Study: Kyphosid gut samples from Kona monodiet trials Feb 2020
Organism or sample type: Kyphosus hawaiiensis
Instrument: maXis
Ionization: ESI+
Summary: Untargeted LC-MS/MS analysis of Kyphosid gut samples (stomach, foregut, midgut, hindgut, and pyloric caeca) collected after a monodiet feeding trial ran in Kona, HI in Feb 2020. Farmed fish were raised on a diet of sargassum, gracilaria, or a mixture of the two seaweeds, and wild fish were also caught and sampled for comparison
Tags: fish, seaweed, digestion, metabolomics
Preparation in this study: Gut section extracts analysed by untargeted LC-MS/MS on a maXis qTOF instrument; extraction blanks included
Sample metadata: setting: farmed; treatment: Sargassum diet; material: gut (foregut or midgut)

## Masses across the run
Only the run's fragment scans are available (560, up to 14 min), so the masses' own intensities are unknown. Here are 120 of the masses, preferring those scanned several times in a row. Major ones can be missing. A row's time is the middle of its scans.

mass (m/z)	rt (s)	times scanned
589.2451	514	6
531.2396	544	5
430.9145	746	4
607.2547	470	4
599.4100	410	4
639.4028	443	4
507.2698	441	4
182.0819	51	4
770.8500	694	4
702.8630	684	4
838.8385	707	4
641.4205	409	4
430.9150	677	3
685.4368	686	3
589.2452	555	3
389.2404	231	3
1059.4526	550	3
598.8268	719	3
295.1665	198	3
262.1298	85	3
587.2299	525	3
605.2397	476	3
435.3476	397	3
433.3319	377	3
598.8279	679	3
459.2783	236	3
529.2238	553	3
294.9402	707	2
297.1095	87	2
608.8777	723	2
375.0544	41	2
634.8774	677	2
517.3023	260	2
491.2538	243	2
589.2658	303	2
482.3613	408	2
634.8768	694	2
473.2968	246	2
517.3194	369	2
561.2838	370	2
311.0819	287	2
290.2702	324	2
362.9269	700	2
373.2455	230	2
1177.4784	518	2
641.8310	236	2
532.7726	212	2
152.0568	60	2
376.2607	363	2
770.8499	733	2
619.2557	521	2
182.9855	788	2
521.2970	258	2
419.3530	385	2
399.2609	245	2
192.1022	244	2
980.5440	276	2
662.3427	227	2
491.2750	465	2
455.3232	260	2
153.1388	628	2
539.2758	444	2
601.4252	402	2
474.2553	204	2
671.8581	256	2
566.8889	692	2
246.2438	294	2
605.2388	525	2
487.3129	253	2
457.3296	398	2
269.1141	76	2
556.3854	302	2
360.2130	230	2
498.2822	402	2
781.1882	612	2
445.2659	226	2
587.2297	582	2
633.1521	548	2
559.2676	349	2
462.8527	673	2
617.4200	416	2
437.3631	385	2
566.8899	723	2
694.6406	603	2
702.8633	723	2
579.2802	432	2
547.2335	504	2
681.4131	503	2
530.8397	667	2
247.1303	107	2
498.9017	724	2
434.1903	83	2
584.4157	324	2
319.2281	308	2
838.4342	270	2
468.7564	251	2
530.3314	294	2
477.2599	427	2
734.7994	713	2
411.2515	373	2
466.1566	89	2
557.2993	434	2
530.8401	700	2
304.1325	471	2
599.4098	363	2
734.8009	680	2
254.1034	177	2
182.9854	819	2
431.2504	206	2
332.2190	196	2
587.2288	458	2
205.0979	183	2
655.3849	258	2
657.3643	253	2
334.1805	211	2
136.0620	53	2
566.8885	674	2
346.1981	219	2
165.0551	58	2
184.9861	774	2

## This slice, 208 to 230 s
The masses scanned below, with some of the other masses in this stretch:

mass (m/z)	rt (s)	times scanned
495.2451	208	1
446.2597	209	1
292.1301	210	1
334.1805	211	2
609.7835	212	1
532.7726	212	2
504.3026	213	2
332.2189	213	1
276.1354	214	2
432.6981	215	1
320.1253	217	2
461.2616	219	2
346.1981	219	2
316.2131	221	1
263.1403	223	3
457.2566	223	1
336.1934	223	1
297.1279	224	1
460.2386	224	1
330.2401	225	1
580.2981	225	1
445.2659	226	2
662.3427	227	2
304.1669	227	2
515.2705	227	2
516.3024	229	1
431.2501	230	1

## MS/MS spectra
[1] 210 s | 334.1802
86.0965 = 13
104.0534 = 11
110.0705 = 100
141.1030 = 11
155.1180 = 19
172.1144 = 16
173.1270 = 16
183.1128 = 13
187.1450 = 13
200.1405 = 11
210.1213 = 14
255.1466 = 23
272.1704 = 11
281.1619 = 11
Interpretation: C14H28N3O4S+; most likely C14H27N3O4S as [M+H]+. No structure assigned. A better scan would help confirm this.
Chance of each structure for C14H27N3O4S [M+H]+: 29% Ala-Ile-Met, CCC(C)C(NC(=O)C(C)N)C(=O)NC(CCSC)C(=O)O; 7% Ala-Leu-Met, CSCCC(NC(=O)C(CC(C)C)NC(=O)C(C)N)C(=O)O; 64% other
Peak formulas, by exact mass: 255.1466 = C13H21NO4+•; 187.1450 = C9H19N2O2+; 183.1128 = C9H15N2O2+; 172.1144 = C9H18NS+; 155.1180 = C8H15N2O+; 141.1030 = C7H13N2O+; 110.0705 = C5H8N3+; 104.0534 = C4H10NS+; 86.0965 = C5H12N+

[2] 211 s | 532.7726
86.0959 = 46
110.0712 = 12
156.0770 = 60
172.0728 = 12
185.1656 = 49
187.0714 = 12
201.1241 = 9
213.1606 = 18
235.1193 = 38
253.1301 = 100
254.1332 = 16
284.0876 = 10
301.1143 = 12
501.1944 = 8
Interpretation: By mass alone: 110.0712 C5H8N3+, 86.0959 C5H12N+. Formula: undetermined. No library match.

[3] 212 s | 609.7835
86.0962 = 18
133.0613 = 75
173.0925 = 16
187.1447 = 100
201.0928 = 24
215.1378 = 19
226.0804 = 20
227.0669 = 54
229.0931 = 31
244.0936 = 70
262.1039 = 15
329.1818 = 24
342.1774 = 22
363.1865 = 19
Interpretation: By mass alone: 86.0962 C5H12N+. Formula: undetermined. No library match.

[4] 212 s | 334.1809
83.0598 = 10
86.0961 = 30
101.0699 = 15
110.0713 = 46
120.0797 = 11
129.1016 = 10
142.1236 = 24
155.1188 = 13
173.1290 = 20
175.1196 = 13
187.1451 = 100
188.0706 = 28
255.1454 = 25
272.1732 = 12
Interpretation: Ion formula C14H28N3O4S+; adduct and structure open. A better scan would help confirm this.

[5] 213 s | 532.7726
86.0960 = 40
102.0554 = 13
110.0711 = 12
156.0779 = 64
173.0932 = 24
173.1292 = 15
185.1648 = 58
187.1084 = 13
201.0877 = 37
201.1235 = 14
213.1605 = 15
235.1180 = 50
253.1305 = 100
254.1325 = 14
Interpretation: By mass alone: 110.0711 C5H8N3+, 102.0554 C4H8NO2+, 86.0960 C5H12N+. Formula: undetermined. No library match.

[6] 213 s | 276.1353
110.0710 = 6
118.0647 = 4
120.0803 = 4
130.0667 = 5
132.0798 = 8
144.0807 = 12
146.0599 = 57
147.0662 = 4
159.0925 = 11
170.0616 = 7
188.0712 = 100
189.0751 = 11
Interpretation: Likely Alanyl-tryptophan, CC(N)C(=O)NC(Cc1c[nH]c2ccccc12)C(=O)O or a close isomer (C14H17N3O3, [M+H]+). Likely class: Carboxylic acids and derivatives.
Peak formulas, by exact mass: 188.0712 = C11H10NO2+ loss of C3H8N2O; 159.0925 = C10H11N2+; 146.0599 = C9H8NO+; 144.0807 = C10H10N+; 132.0798 = C9H10N+; 120.0803 = C8H10N+; 118.0647 = C8H8N+; 110.0710 = C5H8N3+

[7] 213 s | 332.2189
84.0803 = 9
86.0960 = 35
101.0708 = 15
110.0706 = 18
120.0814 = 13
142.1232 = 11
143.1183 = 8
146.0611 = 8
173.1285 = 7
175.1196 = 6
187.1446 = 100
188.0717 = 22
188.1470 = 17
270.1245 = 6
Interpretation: C15H30N3O5+; most likely C15H29N3O5 as [M+H]+. No structure assigned.
Chance of each structure for C15H29N3O5 [M+H]+: 10% Thr-Ile-Val, CCC(C)C(NC(=O)C(N)C(C)O)C(=O)NC(C(=O)O)C(C)C; 5% Thr-Leu-Val, CC(C)CC(NC(=O)C(N)C(C)O)C(=O)NC(C(=O)O)C(C)C; 85% other
Peak formulas, by exact mass: 187.1446 = C9H19N2O2+; 173.1285 = C8H17N2O2+; 143.1183 = C7H15N2O+; 142.1232 = C8H16NO+; 120.0814 = C8H10N+; 110.0706 = C5H8N3+; 101.0708 = C4H9N2O+; 86.0960 = C5H12N+; 84.0803 = C5H10N+

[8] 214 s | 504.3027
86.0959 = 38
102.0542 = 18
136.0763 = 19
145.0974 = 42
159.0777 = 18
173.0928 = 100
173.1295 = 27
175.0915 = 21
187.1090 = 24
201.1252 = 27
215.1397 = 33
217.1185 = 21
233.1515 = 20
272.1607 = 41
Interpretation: By mass alone: 136.0763 C8H10NO+, 102.0542 C4H8NO2+, 86.0959 C5H12N+. Formula: undetermined. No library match.

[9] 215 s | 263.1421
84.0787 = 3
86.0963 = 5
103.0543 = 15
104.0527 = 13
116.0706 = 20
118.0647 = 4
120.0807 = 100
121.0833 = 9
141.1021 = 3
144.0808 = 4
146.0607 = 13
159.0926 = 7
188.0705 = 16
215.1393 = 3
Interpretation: By mass alone: 116.0706 C5H10NO2+, 103.0543 C8H7+. Formula: undetermined. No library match.

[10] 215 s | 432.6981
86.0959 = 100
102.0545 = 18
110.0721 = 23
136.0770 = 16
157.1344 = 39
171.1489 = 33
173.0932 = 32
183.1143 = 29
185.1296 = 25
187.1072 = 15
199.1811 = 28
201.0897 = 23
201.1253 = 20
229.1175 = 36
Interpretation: By mass alone: 102.0545 C4H8NO2+, 86.0959 C5H12N+. Formula: undetermined. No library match.

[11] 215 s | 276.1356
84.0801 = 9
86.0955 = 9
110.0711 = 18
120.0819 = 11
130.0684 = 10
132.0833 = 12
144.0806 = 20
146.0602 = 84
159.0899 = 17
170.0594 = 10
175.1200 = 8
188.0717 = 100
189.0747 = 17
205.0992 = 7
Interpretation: By mass alone: 144.0806 C10H10N+, 110.0711 C5H8N3+, 86.0955 C5H12N+, 84.0801 C5H10N+. Formula: undetermined. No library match.

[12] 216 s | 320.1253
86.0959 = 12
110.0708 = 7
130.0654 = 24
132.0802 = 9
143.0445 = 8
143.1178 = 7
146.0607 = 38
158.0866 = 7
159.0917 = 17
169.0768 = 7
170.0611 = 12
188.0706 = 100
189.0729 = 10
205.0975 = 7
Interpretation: Tentatively aspartyltryptophan, NC(CC(=O)O)C(=O)NC(Cc1c[nH]c2ccccc12)C(=O)O or a related isomer (C15H17N3O5, [M+H]+). Likely class: Carboxylic acids and derivatives.
Peak formulas, by exact mass: 205.0975 = C11H13N2O2+; 188.0706 = C11H10NO2+; 169.0768 = C11H9N2+; 159.0917 = C10H11N2+; 146.0607 = C9H8NO+; 143.0445 = C5H7N2O3+; 132.0802 = C9H10N+; 130.0654 = C9H8N+; 110.0708 = C5H8N3+; 86.0959 = C5H12N+

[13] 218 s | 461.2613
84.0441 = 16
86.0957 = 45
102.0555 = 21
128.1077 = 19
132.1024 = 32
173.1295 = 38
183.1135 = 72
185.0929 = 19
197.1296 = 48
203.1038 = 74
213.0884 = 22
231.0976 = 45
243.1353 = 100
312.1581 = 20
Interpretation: C20H37N4O8+; most likely C20H36N4O8 as [M+H]+. No structure assigned.
Chance of each structure for C20H36N4O8 [M+H]+: 9% CC(C)CC(NC(=O)C(CCC(=O)O)NC(=O)C(NC(=O)C(N)C(C)C)C(C)O)C(=O)O (in silico); 6% CCC(C)C(NC(=O)C(CCC(=O)O)NC(=O)C(NC(=O)C(N)C(C)C)C(C)O)C(=O)O (in silico); 85% other
Peak formulas, by exact mass: 243.1353 = C14H17N3O+•; 231.0976 = C9H15N2O5+; 213.0884 = C12H11N3O+•; 185.0929 = C8H13N2O3+; 183.1135 = C9H15N2O2+; 132.1024 = C6H14NO2+; 128.1077 = C7H14NO+; 102.0555 = C4H8NO2+; 86.0957 = C5H12N+; 84.0441 = C4H6NO+

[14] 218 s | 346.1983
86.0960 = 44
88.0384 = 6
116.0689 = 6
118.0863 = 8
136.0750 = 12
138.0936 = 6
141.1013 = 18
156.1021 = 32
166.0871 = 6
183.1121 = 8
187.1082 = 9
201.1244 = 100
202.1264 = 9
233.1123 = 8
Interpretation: Ion formula C15H28N3O6+; adduct and structure open.
Peak formulas, by exact mass: 233.1123 = C9H17N2O5+; 187.1082 = C8H15N2O3+; 183.1121 = C9H15N2O2+; 166.0871 = C9H12NO2+; 156.1021 = C8H14NO2+; 141.1013 = C7H13N2O+; 136.0750 = C8H10NO+; 118.0863 = C5H12NO2+; 88.0384 = C3H6NO2+; 86.0960 = C5H12N+

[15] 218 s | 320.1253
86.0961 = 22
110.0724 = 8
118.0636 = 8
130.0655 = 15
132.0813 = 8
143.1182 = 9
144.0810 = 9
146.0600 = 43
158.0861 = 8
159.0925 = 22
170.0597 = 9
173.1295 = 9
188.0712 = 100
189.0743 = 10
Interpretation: Tentatively aspartyltryptophan, NC(CC(=O)O)C(=O)NC(Cc1c[nH]c2ccccc12)C(=O)O or a related isomer (C15H17N3O5, [M+H]+). Likely class: Carboxylic acids and derivatives.
Peak formulas, by exact mass: 188.0712 = C11H10NO2+; 170.0597 = C11H8NO+; 159.0925 = C10H11N2+; 146.0600 = C9H8NO+; 144.0810 = C10H10N+; 132.0813 = C9H10N+; 130.0655 = C9H8N+; 86.0961 = C5H12N+

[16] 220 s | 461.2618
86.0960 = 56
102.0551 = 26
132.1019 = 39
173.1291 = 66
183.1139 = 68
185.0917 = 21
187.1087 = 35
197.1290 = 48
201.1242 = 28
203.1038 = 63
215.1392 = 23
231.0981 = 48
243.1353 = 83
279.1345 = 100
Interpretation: C20H37N4O8+; most likely C20H36N4O8 as [M+H]+. No structure assigned. A better scan would help confirm this.
Chance of each structure for C20H36N4O8 [M+H]+: 8% CC(C)CC(NC(=O)C(CCC(=O)O)NC(=O)C(NC(=O)C(N)C(C)C)C(C)O)C(=O)O (in silico); 6% CCC(C)C(NC(=O)C(CCC(=O)O)NC(=O)C(NC(=O)C(N)C(C)C)C(C)O)C(=O)O (in silico); 86% other
Peak formulas, by exact mass: 243.1353 = C14H17N3O+•; 231.0981 = C9H15N2O5+; 215.1392 = C10H19N2O3+; 201.1242 = C9H17N2O3+; 197.1290 = C10H17N2O2+; 185.0917 = C8H13N2O3+; 173.1291 = C8H17N2O2+; 132.1019 = C6H14NO2+; 102.0551 = C4H8NO2+; 86.0960 = C5H12N+

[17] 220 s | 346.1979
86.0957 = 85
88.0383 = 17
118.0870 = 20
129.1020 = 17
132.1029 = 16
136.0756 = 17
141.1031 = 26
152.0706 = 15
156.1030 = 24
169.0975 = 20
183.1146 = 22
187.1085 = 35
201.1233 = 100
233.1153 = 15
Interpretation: Tentatively Leu-Asp-Val, CC(C)CC(N)C(=O)NC(CC(=O)O)C(=O)NC(C(=O)O)C(C)C or a related isomer (C15H27N3O6, [M+H]+).
Peak formulas, by exact mass: 233.1153 = C12H15N3O2+•; 201.1233 = C9H17N2O3+; 187.1085 = C8H15N2O3+; 169.0975 = C8H13N2O2+; 152.0706 = C8H10NO2+; 141.1031 = C7H13N2O+; 136.0756 = C8H10NO+; 129.1020 = C6H13N2O+; 118.0870 = C5H12NO2+; 88.0383 = C3H6NO2+; 86.0957 = C5H12N+

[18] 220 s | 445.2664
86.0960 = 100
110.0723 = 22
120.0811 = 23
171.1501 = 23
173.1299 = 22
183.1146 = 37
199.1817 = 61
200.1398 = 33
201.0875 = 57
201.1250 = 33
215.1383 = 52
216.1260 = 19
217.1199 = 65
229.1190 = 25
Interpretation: Best ion formula, uncertain: C20H37N4O7+.
Peak formulas, by exact mass: 229.1190 = C10H17N2O4+; 217.1199 = C12H15N3O+•; 216.1260 = C13H16N2O+•; 215.1383 = C10H19N2O3+; 201.1250 = C12H15N3+•; 201.0875 = C8H13N2O4+; 200.1398 = C9H18N3O2+; 120.0811 = C8H10N+; 86.0960 = C5H12N+

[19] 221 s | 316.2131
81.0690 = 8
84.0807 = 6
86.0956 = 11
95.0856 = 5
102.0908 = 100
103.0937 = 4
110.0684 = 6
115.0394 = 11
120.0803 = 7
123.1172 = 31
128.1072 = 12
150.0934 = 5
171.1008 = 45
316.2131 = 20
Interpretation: Best ion formula, uncertain: C16H30NO5+.
Chance of each structure for C16H29NO5 [M+H]+: 24% COC(=O)CCC(=O)OCCN1C(C)(C)CC(O)CC1(C)C; 76% other
Peak formulas, by exact mass: 316.2131 = C16H30NO5+ precursor; 171.1008 = C9H15O3+; 128.1072 = C7H14NO+; 123.1172 = C9H15+; 120.0803 = C8H10N+; 115.0394 = C5H7O3+; 102.0908 = C5H12NO+; 95.0856 = C7H11+; 86.0956 = C5H12N+; 84.0807 = C5H10N+; 81.0690 = C6H9+

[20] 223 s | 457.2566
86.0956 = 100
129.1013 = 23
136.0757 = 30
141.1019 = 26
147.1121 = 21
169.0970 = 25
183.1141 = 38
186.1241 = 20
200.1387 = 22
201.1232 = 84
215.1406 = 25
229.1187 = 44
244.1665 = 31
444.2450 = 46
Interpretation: By mass alone: 147.1121 C6H15N2O2+, 136.0757 C8H10NO+, 86.0956 C5H12N+. Formula: undetermined. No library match.

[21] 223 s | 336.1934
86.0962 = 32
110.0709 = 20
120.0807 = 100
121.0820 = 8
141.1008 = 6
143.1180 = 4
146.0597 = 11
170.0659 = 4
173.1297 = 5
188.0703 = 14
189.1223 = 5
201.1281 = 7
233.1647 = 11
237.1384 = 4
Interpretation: C17H26N3O4+; most likely C17H25N3O4 as [M+H]+. No structure assigned.
Chance of each structure for C17H25N3O4 [M+H]+: 11% Phe-Leu-Gly, CC(C)CC(NC(=O)C(N)Cc1ccccc1)C(=O)NCC(=O)O; 10% Phe-Ile-Gly, CCC(C)C(NC(=O)C(N)Cc1ccccc1)C(=O)NCC(=O)O; 79% other
Peak formulas, by exact mass: 237.1384 = C16H17N2+; 233.1647 = C14H21N2O+; 201.1281 = C14H17O+; 189.1223 = C8H17N2O3+; 188.0703 = C11H10NO2+; 146.0597 = C9H8NO+; 120.0807 = C8H10N+; 110.0709 = C5H8N3+; 86.0962 = C5H12N+

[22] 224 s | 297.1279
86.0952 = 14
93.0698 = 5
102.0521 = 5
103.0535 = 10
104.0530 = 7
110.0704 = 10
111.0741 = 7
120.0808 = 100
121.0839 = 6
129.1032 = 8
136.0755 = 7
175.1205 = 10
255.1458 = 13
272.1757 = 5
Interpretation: Likely H-Met-Phe-OH, CSCCC(N)C(=O)NC(Cc1ccccc1)C(=O)O or a close isomer (C14H20N2O3S, [M+H]+). Likely class: Carboxylic acids and derivatives. A better scan would help confirm this.
Chance of each structure for C14H20N2O3S [M+H]+: 43% H-Met-Phe-OH, CSCCC(N)C(=O)NC(Cc1ccccc1)C(=O)O; 57% other
Peak formulas, by exact mass: 136.0755 = C8H10NO+; 120.0808 = C8H10N+; 104.0530 = C4H10NS+; 103.0535 = C8H7+; 93.0698 = C7H9+

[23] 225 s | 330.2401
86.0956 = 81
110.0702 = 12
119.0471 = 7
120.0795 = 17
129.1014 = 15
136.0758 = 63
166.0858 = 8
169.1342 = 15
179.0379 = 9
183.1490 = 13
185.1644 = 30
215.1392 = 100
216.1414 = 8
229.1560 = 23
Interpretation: Tentatively Ile-Val-Val, CCC(C)C(N)C(=O)NC(C(=O)NC(C(=O)O)C(C)C)C(C)C or a related isomer (C16H31N3O4, [M+H]+).
Chance of each structure for C16H31N3O4 [M+H]+: 17% Ile-Val-Val, CCC(C)C(N)C(=O)NC(C(=O)NC(C(=O)O)C(C)C)C(C)C; 9% Leu-Val-Val, CC(C)CC(N)C(=O)NC(C(=O)NC(C(=O)O)C(C)C)C(C)C; 3% Val-Leu-Val, CC(C)CC(NC(=O)C(N)C(C)C)C(=O)NC(C(=O)O)C(C)C; 71% other
Peak formulas, by exact mass: 229.1560 = C14H19N3+•; 215.1392 = C10H19N2O3+; 185.1644 = C10H21N2O+; 183.1490 = C10H19N2O+; 169.1342 = C9H17N2O+; 166.0858 = C9H12NO2+; 136.0758 = C8H10NO+; 129.1014 = C6H13N2O+; 110.0702 = C5H8N3+; 86.0956 = C5H12N+

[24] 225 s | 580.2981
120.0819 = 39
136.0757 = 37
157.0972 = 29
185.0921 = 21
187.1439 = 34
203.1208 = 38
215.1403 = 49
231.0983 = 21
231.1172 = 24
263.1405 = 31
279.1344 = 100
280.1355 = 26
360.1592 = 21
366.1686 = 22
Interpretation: By mass alone: 157.0972 C7H13N2O2+, 136.0757 C8H10NO+. Formula: undetermined. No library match.

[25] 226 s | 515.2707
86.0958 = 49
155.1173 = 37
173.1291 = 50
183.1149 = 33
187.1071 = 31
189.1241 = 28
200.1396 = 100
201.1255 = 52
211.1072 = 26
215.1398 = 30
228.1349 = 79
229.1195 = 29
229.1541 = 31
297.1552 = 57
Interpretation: By mass alone: 86.0958 C5H12N+. Formula: undetermined. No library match.

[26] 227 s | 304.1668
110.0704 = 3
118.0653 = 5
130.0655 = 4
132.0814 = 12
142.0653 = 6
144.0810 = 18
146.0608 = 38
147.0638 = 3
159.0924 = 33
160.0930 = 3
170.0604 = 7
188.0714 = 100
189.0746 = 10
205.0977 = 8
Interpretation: Tentatively Val-trp, CC(C)C(N)C(=O)NC(Cc1c[nH]c2ccccc12)C(=O)O or a related isomer (C16H21N3O3, [M+H]+). Likely class: Carboxylic acids and derivatives.
Peak formulas, by exact mass: 205.0977 = C11H13N2O2+ loss of C5H9NO; 188.0714 = C11H10NO2+; 170.0604 = C11H8NO+; 159.0924 = C10H11N2+; 146.0608 = C9H8NO+; 144.0810 = C10H10N+; 142.0653 = C10H8N+; 132.0814 = C9H10N+; 118.0653 = C8H8N+

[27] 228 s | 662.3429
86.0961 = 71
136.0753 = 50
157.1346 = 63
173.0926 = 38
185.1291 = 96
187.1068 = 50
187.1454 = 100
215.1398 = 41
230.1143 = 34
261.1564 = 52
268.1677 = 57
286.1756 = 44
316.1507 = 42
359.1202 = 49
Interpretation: By mass alone: 86.0961 C5H12N+. Formula: undetermined. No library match.

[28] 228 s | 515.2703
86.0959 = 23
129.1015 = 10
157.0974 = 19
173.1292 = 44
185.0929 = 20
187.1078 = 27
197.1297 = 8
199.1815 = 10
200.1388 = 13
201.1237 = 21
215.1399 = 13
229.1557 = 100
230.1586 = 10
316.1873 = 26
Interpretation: By mass alone: 86.0959 C5H12N+. Formula: undetermined. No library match.

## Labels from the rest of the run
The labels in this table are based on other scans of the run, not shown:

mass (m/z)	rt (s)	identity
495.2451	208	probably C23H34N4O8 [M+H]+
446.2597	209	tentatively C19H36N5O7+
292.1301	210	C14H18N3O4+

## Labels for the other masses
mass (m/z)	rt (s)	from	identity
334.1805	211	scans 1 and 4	probably C14H27N3O4S [M+H]+
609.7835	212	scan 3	unknown
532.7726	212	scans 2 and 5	unknown
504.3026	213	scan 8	unknown
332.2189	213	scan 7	probably C15H29N3O5 [M+H]+
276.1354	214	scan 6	likely Alanyl-tryptophan or an isomer, C14H17N3O3 [M+H]+
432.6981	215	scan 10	unknown
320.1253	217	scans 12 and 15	tentatively aspartyltryptophan or an isomer, C15H17N3O5 [M+H]+
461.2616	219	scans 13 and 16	probably C20H36N4O8 [M+H]+
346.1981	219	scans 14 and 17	tentatively Leu-Asp-Val or an isomer, C15H27N3O6 [M+H]+
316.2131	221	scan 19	tentatively C16H30NO5+
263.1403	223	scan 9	unknown
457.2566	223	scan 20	unknown
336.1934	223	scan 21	probably C17H25N3O4 [M+H]+
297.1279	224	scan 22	likely H-Met-Phe-OH or an isomer, C14H20N2O3S [M+H]+
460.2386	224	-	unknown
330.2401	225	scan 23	tentatively Ile-Val-Val or an isomer, C16H31N3O4 [M+H]+
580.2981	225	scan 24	unknown
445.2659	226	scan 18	tentatively C20H37N4O7+
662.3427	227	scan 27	unknown
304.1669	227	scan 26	tentatively Val-trp or an isomer, C16H21N3O3 [M+H]+
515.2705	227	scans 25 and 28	unknown
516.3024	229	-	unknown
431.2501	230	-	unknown